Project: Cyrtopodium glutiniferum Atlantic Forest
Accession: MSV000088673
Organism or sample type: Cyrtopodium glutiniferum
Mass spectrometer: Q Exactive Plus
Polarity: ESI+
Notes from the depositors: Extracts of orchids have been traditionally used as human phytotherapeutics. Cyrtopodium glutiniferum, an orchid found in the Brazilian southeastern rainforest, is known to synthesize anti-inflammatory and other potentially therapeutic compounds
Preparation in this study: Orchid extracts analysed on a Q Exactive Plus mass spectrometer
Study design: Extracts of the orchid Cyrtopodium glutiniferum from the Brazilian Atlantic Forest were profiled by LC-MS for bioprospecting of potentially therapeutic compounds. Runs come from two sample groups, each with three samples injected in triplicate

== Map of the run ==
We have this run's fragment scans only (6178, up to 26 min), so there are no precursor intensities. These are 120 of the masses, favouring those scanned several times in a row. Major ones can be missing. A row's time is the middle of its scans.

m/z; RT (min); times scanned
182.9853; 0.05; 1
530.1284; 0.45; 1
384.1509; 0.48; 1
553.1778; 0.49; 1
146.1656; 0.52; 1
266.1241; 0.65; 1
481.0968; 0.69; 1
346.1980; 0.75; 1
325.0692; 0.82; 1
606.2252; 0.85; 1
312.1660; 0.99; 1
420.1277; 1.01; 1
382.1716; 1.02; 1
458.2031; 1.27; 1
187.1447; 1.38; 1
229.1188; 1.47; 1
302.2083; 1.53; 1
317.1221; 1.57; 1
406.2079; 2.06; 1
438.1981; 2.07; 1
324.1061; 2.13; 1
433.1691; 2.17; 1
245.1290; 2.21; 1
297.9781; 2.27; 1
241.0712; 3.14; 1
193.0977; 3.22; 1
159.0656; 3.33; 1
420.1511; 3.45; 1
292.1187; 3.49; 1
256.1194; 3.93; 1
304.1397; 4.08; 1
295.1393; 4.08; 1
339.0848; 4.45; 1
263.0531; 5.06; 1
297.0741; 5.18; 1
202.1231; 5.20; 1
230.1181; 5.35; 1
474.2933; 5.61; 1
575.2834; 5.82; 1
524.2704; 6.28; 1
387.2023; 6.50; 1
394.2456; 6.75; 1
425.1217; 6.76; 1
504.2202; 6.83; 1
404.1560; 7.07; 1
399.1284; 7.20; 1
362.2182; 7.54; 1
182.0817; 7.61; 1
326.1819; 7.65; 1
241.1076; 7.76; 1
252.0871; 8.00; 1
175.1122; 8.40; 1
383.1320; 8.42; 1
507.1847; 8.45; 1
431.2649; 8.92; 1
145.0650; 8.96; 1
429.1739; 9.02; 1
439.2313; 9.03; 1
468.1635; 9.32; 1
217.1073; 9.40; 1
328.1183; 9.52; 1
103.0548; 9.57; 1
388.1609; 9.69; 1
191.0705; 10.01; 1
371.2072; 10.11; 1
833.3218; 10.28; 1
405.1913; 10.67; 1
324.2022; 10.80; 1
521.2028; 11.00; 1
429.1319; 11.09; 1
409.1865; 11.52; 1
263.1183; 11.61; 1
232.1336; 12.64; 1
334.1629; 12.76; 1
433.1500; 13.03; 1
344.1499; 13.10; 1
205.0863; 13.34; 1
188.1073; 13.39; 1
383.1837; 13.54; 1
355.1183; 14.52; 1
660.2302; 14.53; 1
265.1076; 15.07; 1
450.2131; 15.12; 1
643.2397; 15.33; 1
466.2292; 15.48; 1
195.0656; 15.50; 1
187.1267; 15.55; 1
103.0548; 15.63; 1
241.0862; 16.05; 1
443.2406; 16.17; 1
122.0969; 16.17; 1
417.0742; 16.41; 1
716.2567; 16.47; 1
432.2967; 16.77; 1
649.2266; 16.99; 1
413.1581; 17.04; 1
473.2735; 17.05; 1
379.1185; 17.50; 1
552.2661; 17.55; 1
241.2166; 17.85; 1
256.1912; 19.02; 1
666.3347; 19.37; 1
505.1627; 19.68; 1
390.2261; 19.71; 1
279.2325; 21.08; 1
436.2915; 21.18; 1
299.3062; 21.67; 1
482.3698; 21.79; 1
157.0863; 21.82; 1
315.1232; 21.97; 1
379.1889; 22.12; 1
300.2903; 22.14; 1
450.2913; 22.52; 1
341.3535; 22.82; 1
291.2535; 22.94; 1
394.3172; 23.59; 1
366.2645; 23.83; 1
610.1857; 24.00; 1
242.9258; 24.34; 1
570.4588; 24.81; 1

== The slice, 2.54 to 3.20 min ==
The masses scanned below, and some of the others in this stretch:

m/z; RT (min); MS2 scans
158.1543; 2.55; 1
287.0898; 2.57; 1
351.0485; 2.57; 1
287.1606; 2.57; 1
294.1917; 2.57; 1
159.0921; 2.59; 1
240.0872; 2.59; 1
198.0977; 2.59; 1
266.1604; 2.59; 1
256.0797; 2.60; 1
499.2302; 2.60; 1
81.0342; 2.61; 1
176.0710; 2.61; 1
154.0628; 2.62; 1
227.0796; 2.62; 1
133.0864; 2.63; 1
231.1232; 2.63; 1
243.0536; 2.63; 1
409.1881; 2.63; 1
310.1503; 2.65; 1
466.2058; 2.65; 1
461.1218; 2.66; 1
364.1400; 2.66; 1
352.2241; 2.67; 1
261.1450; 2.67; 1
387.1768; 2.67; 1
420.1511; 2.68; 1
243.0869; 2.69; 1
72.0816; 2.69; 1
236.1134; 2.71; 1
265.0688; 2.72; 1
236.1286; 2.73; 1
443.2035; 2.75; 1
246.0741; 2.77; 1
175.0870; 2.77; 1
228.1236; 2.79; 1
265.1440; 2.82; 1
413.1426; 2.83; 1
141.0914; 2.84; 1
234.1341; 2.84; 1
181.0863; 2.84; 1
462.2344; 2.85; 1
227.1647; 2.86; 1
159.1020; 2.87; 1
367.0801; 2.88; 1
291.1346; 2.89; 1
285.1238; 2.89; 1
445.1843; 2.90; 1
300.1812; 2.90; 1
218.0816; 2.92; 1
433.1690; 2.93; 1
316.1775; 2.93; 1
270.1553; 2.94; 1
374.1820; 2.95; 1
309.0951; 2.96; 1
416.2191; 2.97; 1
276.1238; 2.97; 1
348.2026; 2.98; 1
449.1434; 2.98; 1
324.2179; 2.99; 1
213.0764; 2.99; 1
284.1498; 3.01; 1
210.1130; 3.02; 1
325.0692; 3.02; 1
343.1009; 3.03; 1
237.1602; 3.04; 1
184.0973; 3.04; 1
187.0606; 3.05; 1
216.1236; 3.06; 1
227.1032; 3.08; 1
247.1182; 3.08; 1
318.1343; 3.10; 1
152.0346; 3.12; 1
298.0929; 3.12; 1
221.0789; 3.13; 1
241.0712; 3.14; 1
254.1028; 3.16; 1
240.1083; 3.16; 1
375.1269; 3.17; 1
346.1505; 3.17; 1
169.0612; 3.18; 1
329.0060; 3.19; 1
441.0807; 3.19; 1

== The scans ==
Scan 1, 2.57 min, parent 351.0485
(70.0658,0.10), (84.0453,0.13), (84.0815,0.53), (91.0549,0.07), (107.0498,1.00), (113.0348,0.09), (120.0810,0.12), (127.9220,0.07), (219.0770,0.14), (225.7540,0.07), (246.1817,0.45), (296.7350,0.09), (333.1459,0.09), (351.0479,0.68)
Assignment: Small ions: 120.0810 C8H10N+, 113.0348 C4H5N2O2+, 107.0498 C7H7O+, 91.0549 C7H7+, 84.0815 C5H10N+, 84.0453 C4H6NO+, 70.0658 C4H8N+. Possible markers: 84.0815 (lysine or pipecolate immonium). No formula scored well. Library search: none.

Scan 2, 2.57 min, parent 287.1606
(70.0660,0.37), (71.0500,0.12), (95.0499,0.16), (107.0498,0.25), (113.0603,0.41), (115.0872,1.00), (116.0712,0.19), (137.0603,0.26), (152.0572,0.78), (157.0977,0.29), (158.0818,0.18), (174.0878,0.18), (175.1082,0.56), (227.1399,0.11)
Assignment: Likely formula C13H22N2O5 ([M+H]+, ion C13H23N2O5+). (p = 0.98). Likely class: Carboxylic acids and derivatives.
Peak assignments: 70.0660 C4H8N+; 71.0500 C4H7O+; 95.0499 C6H7O+ loss of C7H16N2O4; 107.0498 C7H7O+ loss of C6H16N2O4; 113.0603 C6H9O2+ loss of C7H14N2O3; 115.0872 C5H11N2O+ loss of C8H12O4; 116.0712 C5H10NO2+ loss of C8H13NO3; 137.0603 C8H9O2+ loss of C5H14N2O3; 157.0977 C7H13N2O2+ loss of C6H10O3; 158.0818 C7H12NO3+ loss of C6H11NO2; 175.1082 C7H15N2O3+ loss of C6H8O2; 227.1399 C11H19N2O3+ loss of C2H4O2

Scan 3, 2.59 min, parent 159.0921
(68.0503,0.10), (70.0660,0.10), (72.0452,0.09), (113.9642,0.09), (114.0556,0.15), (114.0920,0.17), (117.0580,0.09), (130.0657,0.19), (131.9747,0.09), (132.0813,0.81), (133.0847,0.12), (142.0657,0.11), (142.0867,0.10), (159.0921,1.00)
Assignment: Likely formula C10H10N2 ([M+H]+, ion C10H11N2+). (p = 0.95).
Ranked candidates for C10H10N2 [M+H]+: 1,5-Naphthalenediamine, Nc1cccc2c(N)cccc12 (34%); none of these (66%)
Peak assignments: 68.0503 C4H6N+ loss of C6H5N; 70.0660 C4H8N+ loss of C6H3N; 117.0580 C8H7N+•; 130.0657 C9H8N+ loss of CH3N; 132.0813 C9H10N+ loss of HCN; 142.0657 C10H8N+ loss of NH3; 159.0921 C10H11N2+ precursor

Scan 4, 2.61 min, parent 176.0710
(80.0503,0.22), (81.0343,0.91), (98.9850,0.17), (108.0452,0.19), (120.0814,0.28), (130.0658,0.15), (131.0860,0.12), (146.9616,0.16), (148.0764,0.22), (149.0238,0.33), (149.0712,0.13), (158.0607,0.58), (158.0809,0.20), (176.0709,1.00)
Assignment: Likely formula C10H9NO2 ([M+H]+, ion C10H10NO2+). (p = 0.83).
Peak assignments: 80.0503 C5H6N+ loss of C5H4O2; 81.0343 C5H5O+ loss of C5H5NO; 108.0452 C6H6NO+ loss of C4H4O; 120.0814 C8H10N+ loss of C2O2; 130.0658 C9H8N+ loss of CH2O2; 148.0764 C9H10NO+ loss of CO; 158.0607 C10H8NO+ loss of H2O; 176.0709 C10H10NO2+ precursor

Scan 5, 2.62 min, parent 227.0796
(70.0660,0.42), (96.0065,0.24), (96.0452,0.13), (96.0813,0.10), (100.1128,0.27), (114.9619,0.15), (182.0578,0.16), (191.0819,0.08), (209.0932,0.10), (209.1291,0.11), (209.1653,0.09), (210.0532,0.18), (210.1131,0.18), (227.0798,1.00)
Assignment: Composition C11H12N2NaO2+; not identified further. This ion alone may not settle the call. (p = 0.97).
Peak assignments: 70.0660 C4H8N+ loss of C7H4NNaO2; 96.0065 C2H3NNaO2+ loss of C9H9N; 96.0452 C5H6NO+ loss of C6H6NNaO; 96.0813 C6H10N+ loss of C5H2NNaO2; 182.0578 C10H9NNaO+ loss of CH3NO; 191.0819 C10H11N2O2+ loss of CHNa; 210.0532 C11H9NNaO2+ loss of NH3; 227.0798 C11H12N2NaO2+ precursor

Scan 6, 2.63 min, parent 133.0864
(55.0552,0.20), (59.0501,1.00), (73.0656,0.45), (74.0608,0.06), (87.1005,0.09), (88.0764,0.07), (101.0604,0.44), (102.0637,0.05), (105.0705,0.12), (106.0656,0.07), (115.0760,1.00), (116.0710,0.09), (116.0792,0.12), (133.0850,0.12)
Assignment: Likely formula C6H12O3 ([M+H]+, ion C6H13O3+). (p = 0.99).
Peak assignments: 55.0552 C4H7+ loss of C2H6O3; 59.0501 C3H7O+ loss of C3H6O2; 73.0656 C4H9O+ loss of C2H4O2; 101.0604 C5H9O2+ loss of CH4O; 115.0760 C6H11O2+ loss of H2O

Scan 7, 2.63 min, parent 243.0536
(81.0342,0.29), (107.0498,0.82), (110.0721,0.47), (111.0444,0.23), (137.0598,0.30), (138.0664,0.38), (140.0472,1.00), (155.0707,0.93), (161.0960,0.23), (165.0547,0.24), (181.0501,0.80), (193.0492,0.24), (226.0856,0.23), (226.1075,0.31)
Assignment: Small ions: 155.0707 C8H11O3+, 111.0444 C6H7O2+, 110.0721 C5H8N3+, 107.0498 C7H7O+, 81.0342 C5H5O+. Possible markers: 110.0721 (histidine immonium). No formula scored well. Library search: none.

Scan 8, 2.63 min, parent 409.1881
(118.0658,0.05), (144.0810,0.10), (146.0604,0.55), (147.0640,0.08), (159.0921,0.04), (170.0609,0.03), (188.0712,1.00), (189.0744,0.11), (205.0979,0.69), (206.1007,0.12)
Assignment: Composition C22H25N4O4+; not identified further. (p = 0.99). Likely class: Indoles and derivatives.
Peak assignments: 118.0658 C8H8N+; 144.0810 C10H10N+; 146.0604 C9H8NO+; 159.0921 C10H11N2+; 188.0712 C11H10NO2+; 205.0979 C11H13N2O2+

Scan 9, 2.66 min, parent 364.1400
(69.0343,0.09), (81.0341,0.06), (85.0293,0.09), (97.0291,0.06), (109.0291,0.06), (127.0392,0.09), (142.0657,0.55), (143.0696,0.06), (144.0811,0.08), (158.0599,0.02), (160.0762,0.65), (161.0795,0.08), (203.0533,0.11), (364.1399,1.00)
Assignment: Likely formula C18H21NO7 ([M+H]+, ion C18H22NO7+). (p = 0.97). Likely class: Quinolines and derivatives.
Ranked candidates for C18H21NO7 [M+H]+: CC(=O)OCC1OC(OCc2cnc3ccccc3c2)C(O)C(O)C1O (in silico) (8%); CC(=O)OCC1OC(OCc2ccc3cccnc3c2)C(O)C(O)C1O (in silico) (3%); none of these (89%)
Peak assignments: 69.0343 C4H5O+; 81.0341 C5H5O+; 85.0293 C4H5O2+; 97.0291 C5H5O2+; 109.0291 C6H5O2+; 127.0392 C6H7O3+; 142.0657 C10H8N+; 144.0811 C10H10N+; 160.0762 C10H10NO+; 364.1399 C18H22NO7+ precursor

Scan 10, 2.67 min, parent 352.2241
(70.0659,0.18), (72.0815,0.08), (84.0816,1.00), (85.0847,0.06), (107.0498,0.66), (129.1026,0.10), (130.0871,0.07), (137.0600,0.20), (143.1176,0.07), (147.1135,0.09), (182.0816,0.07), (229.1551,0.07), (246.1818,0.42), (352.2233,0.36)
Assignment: Likely formula C18H29N3O4 ([M+H]+, ion C18H30N3O4+). This scan alone may not settle the call. (p = 0.93).
Peak assignments: 70.0659 C4H8N+; 72.0815 C4H10N+; 84.0816 C5H10N+; 107.0498 C7H7O+; 129.1026 C6H13N2O+; 130.0871 C6H12NO2+; 137.0600 C8H9O2+; 147.1135 C6H15N2O2+; 182.0816 C9H12NO3+ loss of C9H18N2O; 229.1551 C11H21N2O3+ loss of C7H9NO; 246.1818 C11H24N3O3+ loss of C7H6O; 352.2233 C18H30N3O4+ precursor

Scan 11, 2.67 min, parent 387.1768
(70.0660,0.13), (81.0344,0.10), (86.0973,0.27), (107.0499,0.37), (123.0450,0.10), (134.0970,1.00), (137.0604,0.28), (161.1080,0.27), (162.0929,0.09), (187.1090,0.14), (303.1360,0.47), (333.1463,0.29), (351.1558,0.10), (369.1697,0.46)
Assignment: Ion formula probably C17H27N2O8+. (p = 0.61).
Peak assignments: 70.0660 C4H8N+; 81.0344 C5H5O+; 86.0973 C5H12N+; 107.0499 C7H7O+; 123.0450 C7H7O2+; 134.0970 C9H12N+; 137.0604 C8H9O2+; 161.1080 C10H13N2+; 162.0929 C10H12NO+; 187.1090 C8H15N2O3+; 303.1360 C16H19N2O4+; 333.1463 C17H21N2O5+ loss of 3 H2O

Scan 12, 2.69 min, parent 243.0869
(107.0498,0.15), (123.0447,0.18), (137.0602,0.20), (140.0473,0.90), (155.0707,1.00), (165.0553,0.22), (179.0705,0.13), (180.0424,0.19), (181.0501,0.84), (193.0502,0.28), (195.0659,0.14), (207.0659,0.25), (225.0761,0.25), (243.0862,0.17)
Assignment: [M+H]+ of C11H14O6; a weak lead is 2,3-dihydroxy-1-(4-hydroxy-3,5-dimethoxyphenyl)propan-1-one, COc1cc(C(=O)C(O)CO)cc(OC)c1O or something close to it. (p = 0.52). Likely class: Organooxygen compounds.
Ranked candidates for C11H14O6 [M+H]+: 2,3-dihydroxy-1-(4-hydroxy-3,5-dimethoxyphenyl)propan-1-one, COc1cc(C(=O)C(O)CO)cc(OC)c1O (29%); methyl 2-hydroxy-2-(4-hydroxy-3,5-dimethoxyphenyl)acetate, COC(=O)C(O)c1cc(OC)c(O)c(OC)c1 (4%); none of these (67%)
Peak assignments: 107.0498 C7H7O+ loss of C4H8O5; 123.0447 C7H7O2+ loss of C4H8O4; 137.0602 C8H9O2+ loss of C3H6O4; 140.0473 C7H8O3+•; 155.0707 C8H11O3+ loss of C3H4O3; 165.0553 C9H9O3+ loss of C2H6O3; 179.0705 C10H11O3+ loss of CH2O2 + H2O; 180.0424 C9H8O4+•; 181.0501 C9H9O4+ loss of C2H6O2; 193.0502 C10H9O4+; 195.0659 C10H11O4+ loss of CH4O2; 207.0659 C11H11O4+ loss of 2 H2O; 225.0761 C11H13O5+ loss of H2O; 243.0862 C11H15O6+ precursor

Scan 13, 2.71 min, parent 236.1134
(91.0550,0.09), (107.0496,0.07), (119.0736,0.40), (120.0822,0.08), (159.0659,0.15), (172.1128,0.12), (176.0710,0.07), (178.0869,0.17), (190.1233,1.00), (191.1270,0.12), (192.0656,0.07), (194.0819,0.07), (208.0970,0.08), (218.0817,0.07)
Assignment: Ion formula probably C9H18NO6+. This scan alone may not settle the call. Much of the strong signal is not assigned to this ion.

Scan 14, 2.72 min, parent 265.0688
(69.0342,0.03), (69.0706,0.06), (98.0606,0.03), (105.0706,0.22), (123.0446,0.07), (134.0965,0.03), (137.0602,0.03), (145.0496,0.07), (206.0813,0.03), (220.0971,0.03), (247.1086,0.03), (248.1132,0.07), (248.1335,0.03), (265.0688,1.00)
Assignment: Elutes with scan 12, and the two masses fit one molecule, C11H14O6, as [M+H]+ there and [M+Na]+ here. The ion is then C11H14NaO6+.
Peak assignments: 69.0342 C4H5O+ loss of C7H9NaO5; 69.0706 C5H9+ loss of C6H5NaO6; 105.0706 C8H9+ loss of C3H5NaO6; 123.0446 C7H7O2+ loss of C4H7NaO4; 137.0602 C8H9O2+ loss of C3H5NaO4; 145.0496 C6H9O4+ loss of C5H5NaO2; 265.0688 C11H14NaO6+ precursor

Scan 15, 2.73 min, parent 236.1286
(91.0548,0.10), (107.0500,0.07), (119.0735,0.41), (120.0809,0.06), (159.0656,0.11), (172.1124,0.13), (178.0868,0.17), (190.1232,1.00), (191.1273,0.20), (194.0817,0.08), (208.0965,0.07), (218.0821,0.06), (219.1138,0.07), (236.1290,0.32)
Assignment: Likely formula C13H17NO3 ([M+H]+, ion C13H18NO3+). (p = 0.94). Likely class: Carboxylic acids and derivatives.
Ranked candidates for C13H17NO3 [M+H]+: CC(=O)C(C)NC(Cc1ccccc1)C(=O)O (in silico) (19%); none of these (81%)
Peak assignments: 91.0548 C7H7+ loss of C6H11NO3; 107.0500 C7H7O+ loss of C6H11NO2; 119.0735 C8H9N+•; 120.0809 C8H10N+ loss of C5H8O3; 172.1124 C12H14N+ loss of CH2O2 + H2O; 178.0868 C10H12NO2+ loss of C3H6O; 190.1232 C12H16NO+ loss of CH2O2; 194.0817 C10H12NO3+ loss of C3H6; 236.1290 C13H18NO3+ precursor

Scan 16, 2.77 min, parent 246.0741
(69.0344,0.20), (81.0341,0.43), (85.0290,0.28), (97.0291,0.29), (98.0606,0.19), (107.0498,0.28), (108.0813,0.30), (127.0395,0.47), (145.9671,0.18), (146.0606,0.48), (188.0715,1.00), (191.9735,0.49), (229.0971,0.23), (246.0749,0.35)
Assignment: Composition C11H13NNaO4+; not identified further. This ion alone may not settle the call. (p = 0.97).
Peak assignments: 69.0344 C4H5O+ loss of C7H8NNaO3; 81.0341 C5H5O+ loss of C6H8NNaO3; 85.0290 C4H5O2+ loss of C7H8NNaO2; 97.0291 C5H5O2+ loss of C6H8NNaO2; 98.0606 C5H8NO+ loss of C6H5NaO3; 107.0498 C7H7O+ loss of C4H6NNaO3; 108.0813 C7H10N+ loss of C4H3NaO4; 127.0395 C6H7O3+ loss of C5H6NNaO; 146.0606 C9H8NO+ loss of C2H5NaO3; 188.0715 C11H10NO2+; 246.0749 C11H13NNaO4+ precursor

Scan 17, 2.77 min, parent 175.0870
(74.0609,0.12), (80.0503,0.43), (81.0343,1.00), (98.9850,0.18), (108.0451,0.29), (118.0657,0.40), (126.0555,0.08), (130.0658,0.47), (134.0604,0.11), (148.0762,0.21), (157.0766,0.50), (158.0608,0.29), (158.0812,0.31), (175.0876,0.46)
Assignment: Composition C10H11N2O+; not identified further. (p = 0.99).
Peak assignments: 80.0503 C5H6N+ loss of C5H5NO; 81.0343 C5H5O+ loss of C5H6N2; 108.0451 C6H6NO+ loss of C4H5N; 118.0657 C8H8N+ loss of C2H3NO; 130.0658 C9H8N+ loss of CH3NO; 134.0604 C8H8NO+ loss of C2H3N; 148.0762 C9H10NO+ loss of HCN; 157.0766 C10H9N2+ loss of H2O; 158.0608 C10H8NO+ loss of NH3; 175.0876 C10H11N2O+ precursor

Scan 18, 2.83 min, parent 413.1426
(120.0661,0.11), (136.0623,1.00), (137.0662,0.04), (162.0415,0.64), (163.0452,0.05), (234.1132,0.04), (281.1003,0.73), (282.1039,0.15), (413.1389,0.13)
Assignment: Level 2: N6-Threonylcarbamoyladenosine | C15H20N6O8 | [M+H]+ | CC(O)C(NC(=O)Nc1ncnc2c1ncn2C1OC(CO)C(O)C1O)C(=O)O. Class: Purine nucleosides.
Peak assignments: 120.0661 C4H10NO3+ (piece *NC(C(=O)O)C(C)O); 136.0623 C5H6N5+ protonated adenine; 281.1003 C10H13N6O4+ (piece *n1cnc2c(NC(=O)NC(C(=O)O)C(C)O)ncnc21); 413.1389 C15H21N6O8+ precursor

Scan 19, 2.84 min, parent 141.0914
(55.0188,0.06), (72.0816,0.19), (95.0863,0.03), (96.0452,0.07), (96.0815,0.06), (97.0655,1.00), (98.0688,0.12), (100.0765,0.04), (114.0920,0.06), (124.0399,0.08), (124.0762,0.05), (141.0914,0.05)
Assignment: Composition C8H13O2+; not identified further. (p = 0.99).
Peak assignments: 55.0188 C3H3O+ loss of C5H10O; 97.0655 C6H9O+ loss of C2H4O; 141.0914 C8H13O2+ precursor

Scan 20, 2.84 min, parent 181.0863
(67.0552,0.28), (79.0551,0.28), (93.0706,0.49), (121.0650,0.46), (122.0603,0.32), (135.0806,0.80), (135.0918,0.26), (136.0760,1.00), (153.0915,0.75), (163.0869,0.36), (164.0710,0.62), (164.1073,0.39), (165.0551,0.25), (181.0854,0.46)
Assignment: Composition C10H13O3+; not identified further. (p = 0.99).
Peak assignments: 67.0552 C5H7+ loss of C5H6O3; 79.0551 C6H7+ loss of C4H6O3; 93.0706 C7H9+ loss of C3H4O3; 121.0650 C8H9O+ loss of C2H4O2; 135.0806 C9H11O+ loss of CH2O2; 153.0915 C9H13O2+ loss of CO; 165.0551 C9H9O3+ loss of CH4; 181.0854 C10H13O3+ precursor

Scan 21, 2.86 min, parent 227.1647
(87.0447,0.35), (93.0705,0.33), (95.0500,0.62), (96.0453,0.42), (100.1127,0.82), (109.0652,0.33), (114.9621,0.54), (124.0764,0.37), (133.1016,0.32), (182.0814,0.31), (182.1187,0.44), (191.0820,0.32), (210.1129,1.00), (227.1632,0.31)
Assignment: Small ions: 109.0652 C7H9O+, 95.0500 C6H7O+, 93.0705 C7H9+, 87.0447 C4H7O2+. No formula scored well. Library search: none.

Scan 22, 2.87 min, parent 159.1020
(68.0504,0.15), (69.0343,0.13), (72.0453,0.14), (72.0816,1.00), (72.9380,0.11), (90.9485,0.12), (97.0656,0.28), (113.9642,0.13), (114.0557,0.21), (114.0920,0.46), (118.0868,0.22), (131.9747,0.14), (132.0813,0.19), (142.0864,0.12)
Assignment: Small ions: 118.0868 C5H12NO2+, 114.0920 C6H12NO+, 114.0557 C5H8NO2+, 97.0656 C6H9O+, 69.0343 C4H5O+. No formula scored well. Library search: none.

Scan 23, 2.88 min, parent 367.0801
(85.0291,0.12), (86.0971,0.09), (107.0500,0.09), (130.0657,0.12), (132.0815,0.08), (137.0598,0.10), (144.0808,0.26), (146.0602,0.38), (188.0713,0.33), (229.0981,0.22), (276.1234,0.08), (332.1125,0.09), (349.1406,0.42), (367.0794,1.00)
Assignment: Small ions: 132.0815 C9H10N+, 130.0657 C9H8N+, 107.0500 C7H7O+, 86.0971 C5H12N+, 85.0291 C4H5O2+. Possible markers: 130.0657 (indole methylene), 86.0971 (leucine or isoleucine immonium). No formula scored well. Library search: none.

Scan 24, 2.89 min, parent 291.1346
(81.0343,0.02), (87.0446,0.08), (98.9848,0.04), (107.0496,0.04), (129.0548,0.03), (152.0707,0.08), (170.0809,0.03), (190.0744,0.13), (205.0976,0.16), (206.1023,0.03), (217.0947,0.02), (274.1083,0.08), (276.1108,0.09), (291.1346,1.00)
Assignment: Likely formula C15H18N2O4 ([M+H]+, ion C15H19N2O4+). (p = 0.75).
Peak assignments: 81.0343 C5H5O+; 87.0446 C4H7O2+; 107.0496 C7H7O+ loss of C8H12N2O3; 129.0548 C6H9O3+ loss of C9H10N2O; 152.0707 C8H10NO2+ loss of C7H9NO2; 190.0744 C10H10N2O2+•; 205.0976 C11H13N2O2+ loss of C4H6O2; 274.1083 C15H16NO4+ loss of NH3; 291.1346 C15H19N2O4+ precursor

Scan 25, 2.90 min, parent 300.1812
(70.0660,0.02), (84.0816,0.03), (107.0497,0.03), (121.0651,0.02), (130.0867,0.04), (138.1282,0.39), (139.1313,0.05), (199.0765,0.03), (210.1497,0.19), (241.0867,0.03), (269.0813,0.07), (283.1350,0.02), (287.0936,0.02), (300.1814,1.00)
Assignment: Ion formula probably C15H26NO5+. (p = 0.65).
Peak assignments: 70.0660 C4H8N+; 84.0816 C5H10N+; 107.0497 C7H7O+ loss of C8H19NO4; 121.0651 C8H9O+ loss of C7H17NO4; 130.0867 C6H12NO2+ loss of C9H14O3; 138.1282 C9H16N+ loss of C6H10O5; 210.1497 C12H20NO2+ loss of C3H6O3; 300.1814 C15H26NO5+ precursor

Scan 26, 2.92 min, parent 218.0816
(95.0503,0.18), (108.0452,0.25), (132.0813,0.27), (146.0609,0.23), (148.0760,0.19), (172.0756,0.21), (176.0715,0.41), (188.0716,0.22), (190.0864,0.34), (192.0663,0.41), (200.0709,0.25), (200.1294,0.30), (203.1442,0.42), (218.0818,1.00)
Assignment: Composition C12H12NO3+; not identified further. (p = 0.99).
Peak assignments: 95.0503 C6H7O+ loss of C6H5NO2; 108.0452 C6H6NO+ loss of C6H6O2; 132.0813 C9H10N+ loss of C3H2O3; 146.0609 C9H8NO+ loss of C3H4O2; 148.0760 C9H10NO+ loss of C3H2O2; 176.0715 C10H10NO2+ loss of C2H2O; 188.0716 C11H10NO2+ loss of CH2O; 190.0864 C11H12NO2+ loss of CO; 192.0663 C10H10NO3+ loss of C2H2; 200.0709 C12H10NO2+ loss of H2O; 218.0818 C12H12NO3+ precursor

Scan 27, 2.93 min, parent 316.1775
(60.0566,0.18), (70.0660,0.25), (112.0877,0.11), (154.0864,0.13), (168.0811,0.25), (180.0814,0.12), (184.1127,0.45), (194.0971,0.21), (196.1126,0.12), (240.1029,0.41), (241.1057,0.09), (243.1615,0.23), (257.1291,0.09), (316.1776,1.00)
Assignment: Small ions: 112.0877 C5H10N3+, 70.0660 C4H8N+. Possible markers: 70.0660 (proline immonium). Tentative formulas, best first: C16H22N5O2+, score 0.48. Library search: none.

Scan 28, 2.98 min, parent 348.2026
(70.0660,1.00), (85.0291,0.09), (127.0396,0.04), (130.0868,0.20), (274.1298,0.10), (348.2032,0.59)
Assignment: Ion formula probably C16H30NO7+. (p = 0.77).
Peak assignments: 70.0660 C4H8N+; 85.0291 C4H5O2+; 127.0396 C6H7O3+; 130.0868 C6H12NO2+; 274.1298 C12H20NO6+ loss of C4H10O; 348.2032 C16H30NO7+ precursor

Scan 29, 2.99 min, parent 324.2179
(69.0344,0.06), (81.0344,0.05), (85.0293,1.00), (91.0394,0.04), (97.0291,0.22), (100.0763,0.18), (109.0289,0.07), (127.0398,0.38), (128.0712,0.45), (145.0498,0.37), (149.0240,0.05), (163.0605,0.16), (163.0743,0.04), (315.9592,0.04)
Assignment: Tentative formulas, best first: C18H30NO4+, score 0.79. The first would be C18H29NO4 as [M+H]+. If C18H30NO4+: assigned ions: 149.0240 C8H5O3+, 145.0498 C6H9O4+, 128.0712 C6H10NO2+, 127.0398 C6H7O3+, 109.0289 C6H5O2+, 100.0763 C5H10NO+, 97.0291 C5H5O2+, 91.0394 C3H7O3+, 85.0293 C4H5O2+, 81.0344 C5H5O+, 69.0344 C4H5O+. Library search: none.

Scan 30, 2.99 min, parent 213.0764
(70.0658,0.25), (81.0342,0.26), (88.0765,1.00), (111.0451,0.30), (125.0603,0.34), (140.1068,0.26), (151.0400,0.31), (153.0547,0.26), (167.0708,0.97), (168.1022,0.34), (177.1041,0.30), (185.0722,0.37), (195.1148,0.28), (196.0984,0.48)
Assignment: Mass differences fit CH2O2 to 167.0708, C2H4O2 to 153.0547, C5H8O4 to 81.0342. Small ions: 125.0603 C7H9O2+, 111.0451 C6H7O2+, 81.0342 C5H5O+, 70.0658 C4H8N+. Possible markers: 70.0658 (proline immonium). No formula scored well. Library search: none.

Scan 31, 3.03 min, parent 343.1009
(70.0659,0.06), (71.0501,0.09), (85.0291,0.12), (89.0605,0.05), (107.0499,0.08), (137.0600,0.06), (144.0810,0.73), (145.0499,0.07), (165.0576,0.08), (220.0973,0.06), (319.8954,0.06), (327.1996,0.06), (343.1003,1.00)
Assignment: Composition C13H20NaO9+; not identified further. This ion alone may not settle the call.

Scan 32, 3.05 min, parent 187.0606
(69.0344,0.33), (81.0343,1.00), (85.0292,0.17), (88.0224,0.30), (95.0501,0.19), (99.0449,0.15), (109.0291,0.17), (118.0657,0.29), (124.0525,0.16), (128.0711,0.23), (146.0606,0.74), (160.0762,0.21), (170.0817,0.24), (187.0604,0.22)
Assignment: Composition C8H11O5+; not identified further.

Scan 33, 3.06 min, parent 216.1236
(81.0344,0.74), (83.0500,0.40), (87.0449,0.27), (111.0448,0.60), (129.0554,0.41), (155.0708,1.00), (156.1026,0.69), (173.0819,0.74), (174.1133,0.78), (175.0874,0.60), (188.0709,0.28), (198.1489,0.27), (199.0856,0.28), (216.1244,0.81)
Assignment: Composition C10H18NO4+; not identified further. (p = 1.00).
Peak assignments: 81.0344 C5H5O+ loss of C5H13NO3; 83.0500 C5H7O+ loss of C5H11NO3; 87.0449 C4H7O2+ loss of C6H11NO2; 111.0448 C6H7O2+ loss of C4H11NO2; 129.0554 C6H9O3+ loss of C4H9NO; 155.0708 C8H11O3+ loss of C2H7NO; 156.1026 C8H14NO2+ loss of C2H4O2; 173.0819 C8H13O4+ loss of C2H5N; 174.1133 C8H16NO3+ loss of C2H2O; 216.1244 C10H18NO4+ precursor

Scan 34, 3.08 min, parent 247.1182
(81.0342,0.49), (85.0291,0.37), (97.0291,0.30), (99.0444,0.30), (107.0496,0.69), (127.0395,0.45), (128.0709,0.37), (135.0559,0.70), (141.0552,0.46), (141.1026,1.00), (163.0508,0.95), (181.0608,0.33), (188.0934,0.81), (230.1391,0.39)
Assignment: Small ions: 163.0508 C8H7N2O2+, 141.1026 C7H13N2O+, 141.0552 C7H9O3+, 128.0709 C6H10NO2+, 127.0395 C6H7O3+, 99.0444 C5H7O2+, 97.0291 C5H5O2+, 85.0291 C4H5O2+, 81.0342 C5H5O+. No formula scored well. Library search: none.

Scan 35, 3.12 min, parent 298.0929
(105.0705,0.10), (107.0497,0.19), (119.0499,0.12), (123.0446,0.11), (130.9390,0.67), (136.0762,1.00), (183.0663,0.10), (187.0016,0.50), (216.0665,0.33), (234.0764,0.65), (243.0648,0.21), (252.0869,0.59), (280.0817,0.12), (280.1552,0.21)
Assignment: [M+H]+ of C13H15NO7; a weak lead is O=C(O)CC(O)C(=O)NC(Cc1ccc(O)cc1)C(=O)O or something close to it.

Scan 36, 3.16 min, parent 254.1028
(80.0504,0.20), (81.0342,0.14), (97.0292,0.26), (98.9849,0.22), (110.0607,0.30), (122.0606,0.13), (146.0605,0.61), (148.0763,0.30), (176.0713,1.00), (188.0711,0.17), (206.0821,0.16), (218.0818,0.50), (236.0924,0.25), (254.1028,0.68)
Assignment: Composition C12H16NO5+; not identified further. (p = 1.00).
Peak assignments: 80.0504 C5H6N+ loss of C7H10O5; 81.0342 C5H5O+ loss of C7H11NO4; 97.0292 C5H5O2+ loss of C7H11NO3; 110.0607 C6H8NO+ loss of C6H8O4; 122.0606 C7H8NO+ loss of C5H8O4; 146.0605 C9H8NO+ loss of C3H8O4; 148.0763 C9H10NO+ loss of C3H6O4; 176.0713 C10H10NO2+ loss of C2H6O3; 188.0711 C11H10NO2+; 206.0821 C11H12NO3+ loss of CH4O2; 218.0818 C12H12NO3+ loss of 2 H2O; 236.0924 C12H14NO4+ loss of H2O; 254.1028 C12H16NO5+ precursor

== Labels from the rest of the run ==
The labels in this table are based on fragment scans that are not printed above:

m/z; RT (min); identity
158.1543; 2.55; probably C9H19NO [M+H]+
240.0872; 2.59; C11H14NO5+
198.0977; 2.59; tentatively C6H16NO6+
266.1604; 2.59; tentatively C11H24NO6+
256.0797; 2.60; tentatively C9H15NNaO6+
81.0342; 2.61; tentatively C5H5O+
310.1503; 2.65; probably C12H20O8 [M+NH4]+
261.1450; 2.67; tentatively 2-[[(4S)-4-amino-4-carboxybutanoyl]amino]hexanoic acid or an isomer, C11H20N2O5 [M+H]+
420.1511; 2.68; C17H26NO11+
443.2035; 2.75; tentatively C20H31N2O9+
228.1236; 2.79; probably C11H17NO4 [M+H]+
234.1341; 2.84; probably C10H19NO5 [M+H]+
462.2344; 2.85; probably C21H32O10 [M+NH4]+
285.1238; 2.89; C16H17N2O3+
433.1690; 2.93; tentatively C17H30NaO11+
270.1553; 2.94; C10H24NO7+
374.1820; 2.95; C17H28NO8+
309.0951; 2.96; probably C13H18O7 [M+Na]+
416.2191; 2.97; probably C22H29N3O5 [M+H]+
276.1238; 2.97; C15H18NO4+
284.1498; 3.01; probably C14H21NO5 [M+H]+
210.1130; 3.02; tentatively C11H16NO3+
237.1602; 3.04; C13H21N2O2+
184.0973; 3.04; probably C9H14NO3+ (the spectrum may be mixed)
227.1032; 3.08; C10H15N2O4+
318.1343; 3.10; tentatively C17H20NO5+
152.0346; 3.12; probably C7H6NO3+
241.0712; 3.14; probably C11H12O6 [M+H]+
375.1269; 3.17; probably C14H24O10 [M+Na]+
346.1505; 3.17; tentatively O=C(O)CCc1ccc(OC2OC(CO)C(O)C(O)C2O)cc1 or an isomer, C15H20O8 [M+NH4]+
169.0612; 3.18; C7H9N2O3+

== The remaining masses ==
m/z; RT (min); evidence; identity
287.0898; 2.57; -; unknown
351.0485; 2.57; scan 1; unknown
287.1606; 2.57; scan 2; probably C13H22N2O5 [M+H]+
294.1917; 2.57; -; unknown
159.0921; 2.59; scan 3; probably C10H10N2 [M+H]+
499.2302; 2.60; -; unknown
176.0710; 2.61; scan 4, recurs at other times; probably C10H9NO2 [M+H]+ (perhaps background, or a peak's tail)
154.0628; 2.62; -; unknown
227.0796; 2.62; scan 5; probably C11H12N2NaO2+
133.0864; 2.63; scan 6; probably C6H12O3 [M+H]+
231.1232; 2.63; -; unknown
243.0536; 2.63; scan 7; unknown
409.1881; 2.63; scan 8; C22H25N4O4+
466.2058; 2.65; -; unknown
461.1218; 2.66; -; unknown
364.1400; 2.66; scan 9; probably C18H21NO7 [M+H]+
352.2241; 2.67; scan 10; probably C18H29N3O4 [M+H]+
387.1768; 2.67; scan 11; tentatively C17H27N2O8+
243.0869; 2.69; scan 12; tentatively 2,3-dihydroxy-1-(4-hydroxy-3,5-dimethoxyphenyl)propan-1-one or an isomer, C11H14O6 [M+H]+
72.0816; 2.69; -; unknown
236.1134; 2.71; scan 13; tentatively C9H18NO6+ (the spectrum may be mixed)
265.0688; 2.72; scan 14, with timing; probably [M+Na]+ of the molecule that gives 243.0869 (C11H14O6)
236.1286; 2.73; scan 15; probably C13H17NO3 [M+H]+
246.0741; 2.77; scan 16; probably C11H13NNaO4+
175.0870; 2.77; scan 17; C10H11N2O+
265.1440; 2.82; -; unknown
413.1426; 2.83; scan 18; putatively N6-Threonylcarbamoyladenosine, C15H20N6O8 [M+H]+
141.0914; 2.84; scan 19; C8H13O2+
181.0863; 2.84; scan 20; C10H13O3+
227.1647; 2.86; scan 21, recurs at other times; unknown (perhaps background, or a peak's tail)
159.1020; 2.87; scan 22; unknown
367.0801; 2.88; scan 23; unknown
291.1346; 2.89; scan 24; probably C15H18N2O4 [M+H]+
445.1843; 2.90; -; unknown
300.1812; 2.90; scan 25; tentatively C15H26NO5+
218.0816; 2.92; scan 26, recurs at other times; C12H12NO3+ (perhaps background, or a peak's tail)
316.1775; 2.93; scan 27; unknown
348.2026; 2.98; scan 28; tentatively C16H30NO7+
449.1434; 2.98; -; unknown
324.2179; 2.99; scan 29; unknown
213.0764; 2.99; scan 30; unknown
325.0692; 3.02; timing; probably [M+K]+ of the molecule that gives 309.0951 (C13H18O7)
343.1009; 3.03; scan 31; probably C13H20NaO9+
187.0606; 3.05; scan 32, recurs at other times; probably C8H11O5+ (perhaps background, or a peak's tail)
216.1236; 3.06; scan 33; C10H18NO4+
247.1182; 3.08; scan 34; unknown
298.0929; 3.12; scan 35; tentatively O=C(O)CC(O)C(=O)NC(Cc1ccc(O)cc1)C(=O)O or an isomer, C13H15NO7 [M+H]+
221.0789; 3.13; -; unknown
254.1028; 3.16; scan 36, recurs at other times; C12H16NO5+ (perhaps background, or a peak's tail)
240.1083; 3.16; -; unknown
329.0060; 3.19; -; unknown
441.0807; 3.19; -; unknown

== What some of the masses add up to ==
- At 2.69 min, 2 masses probably come from one molecule, tentatively 2,3-dihydroxy-1-(4-hydroxy-3,5-dimethoxyphenyl)propan-1-one or an isomer (C11H14O6): 243.0869 [M+H]+ and 265.0688 [M+Na]+.
- At 2.96 min, 2 masses probably come from one molecule, C13H18O7: 309.0951 [M+Na]+ and 325.0692 [M+K]+.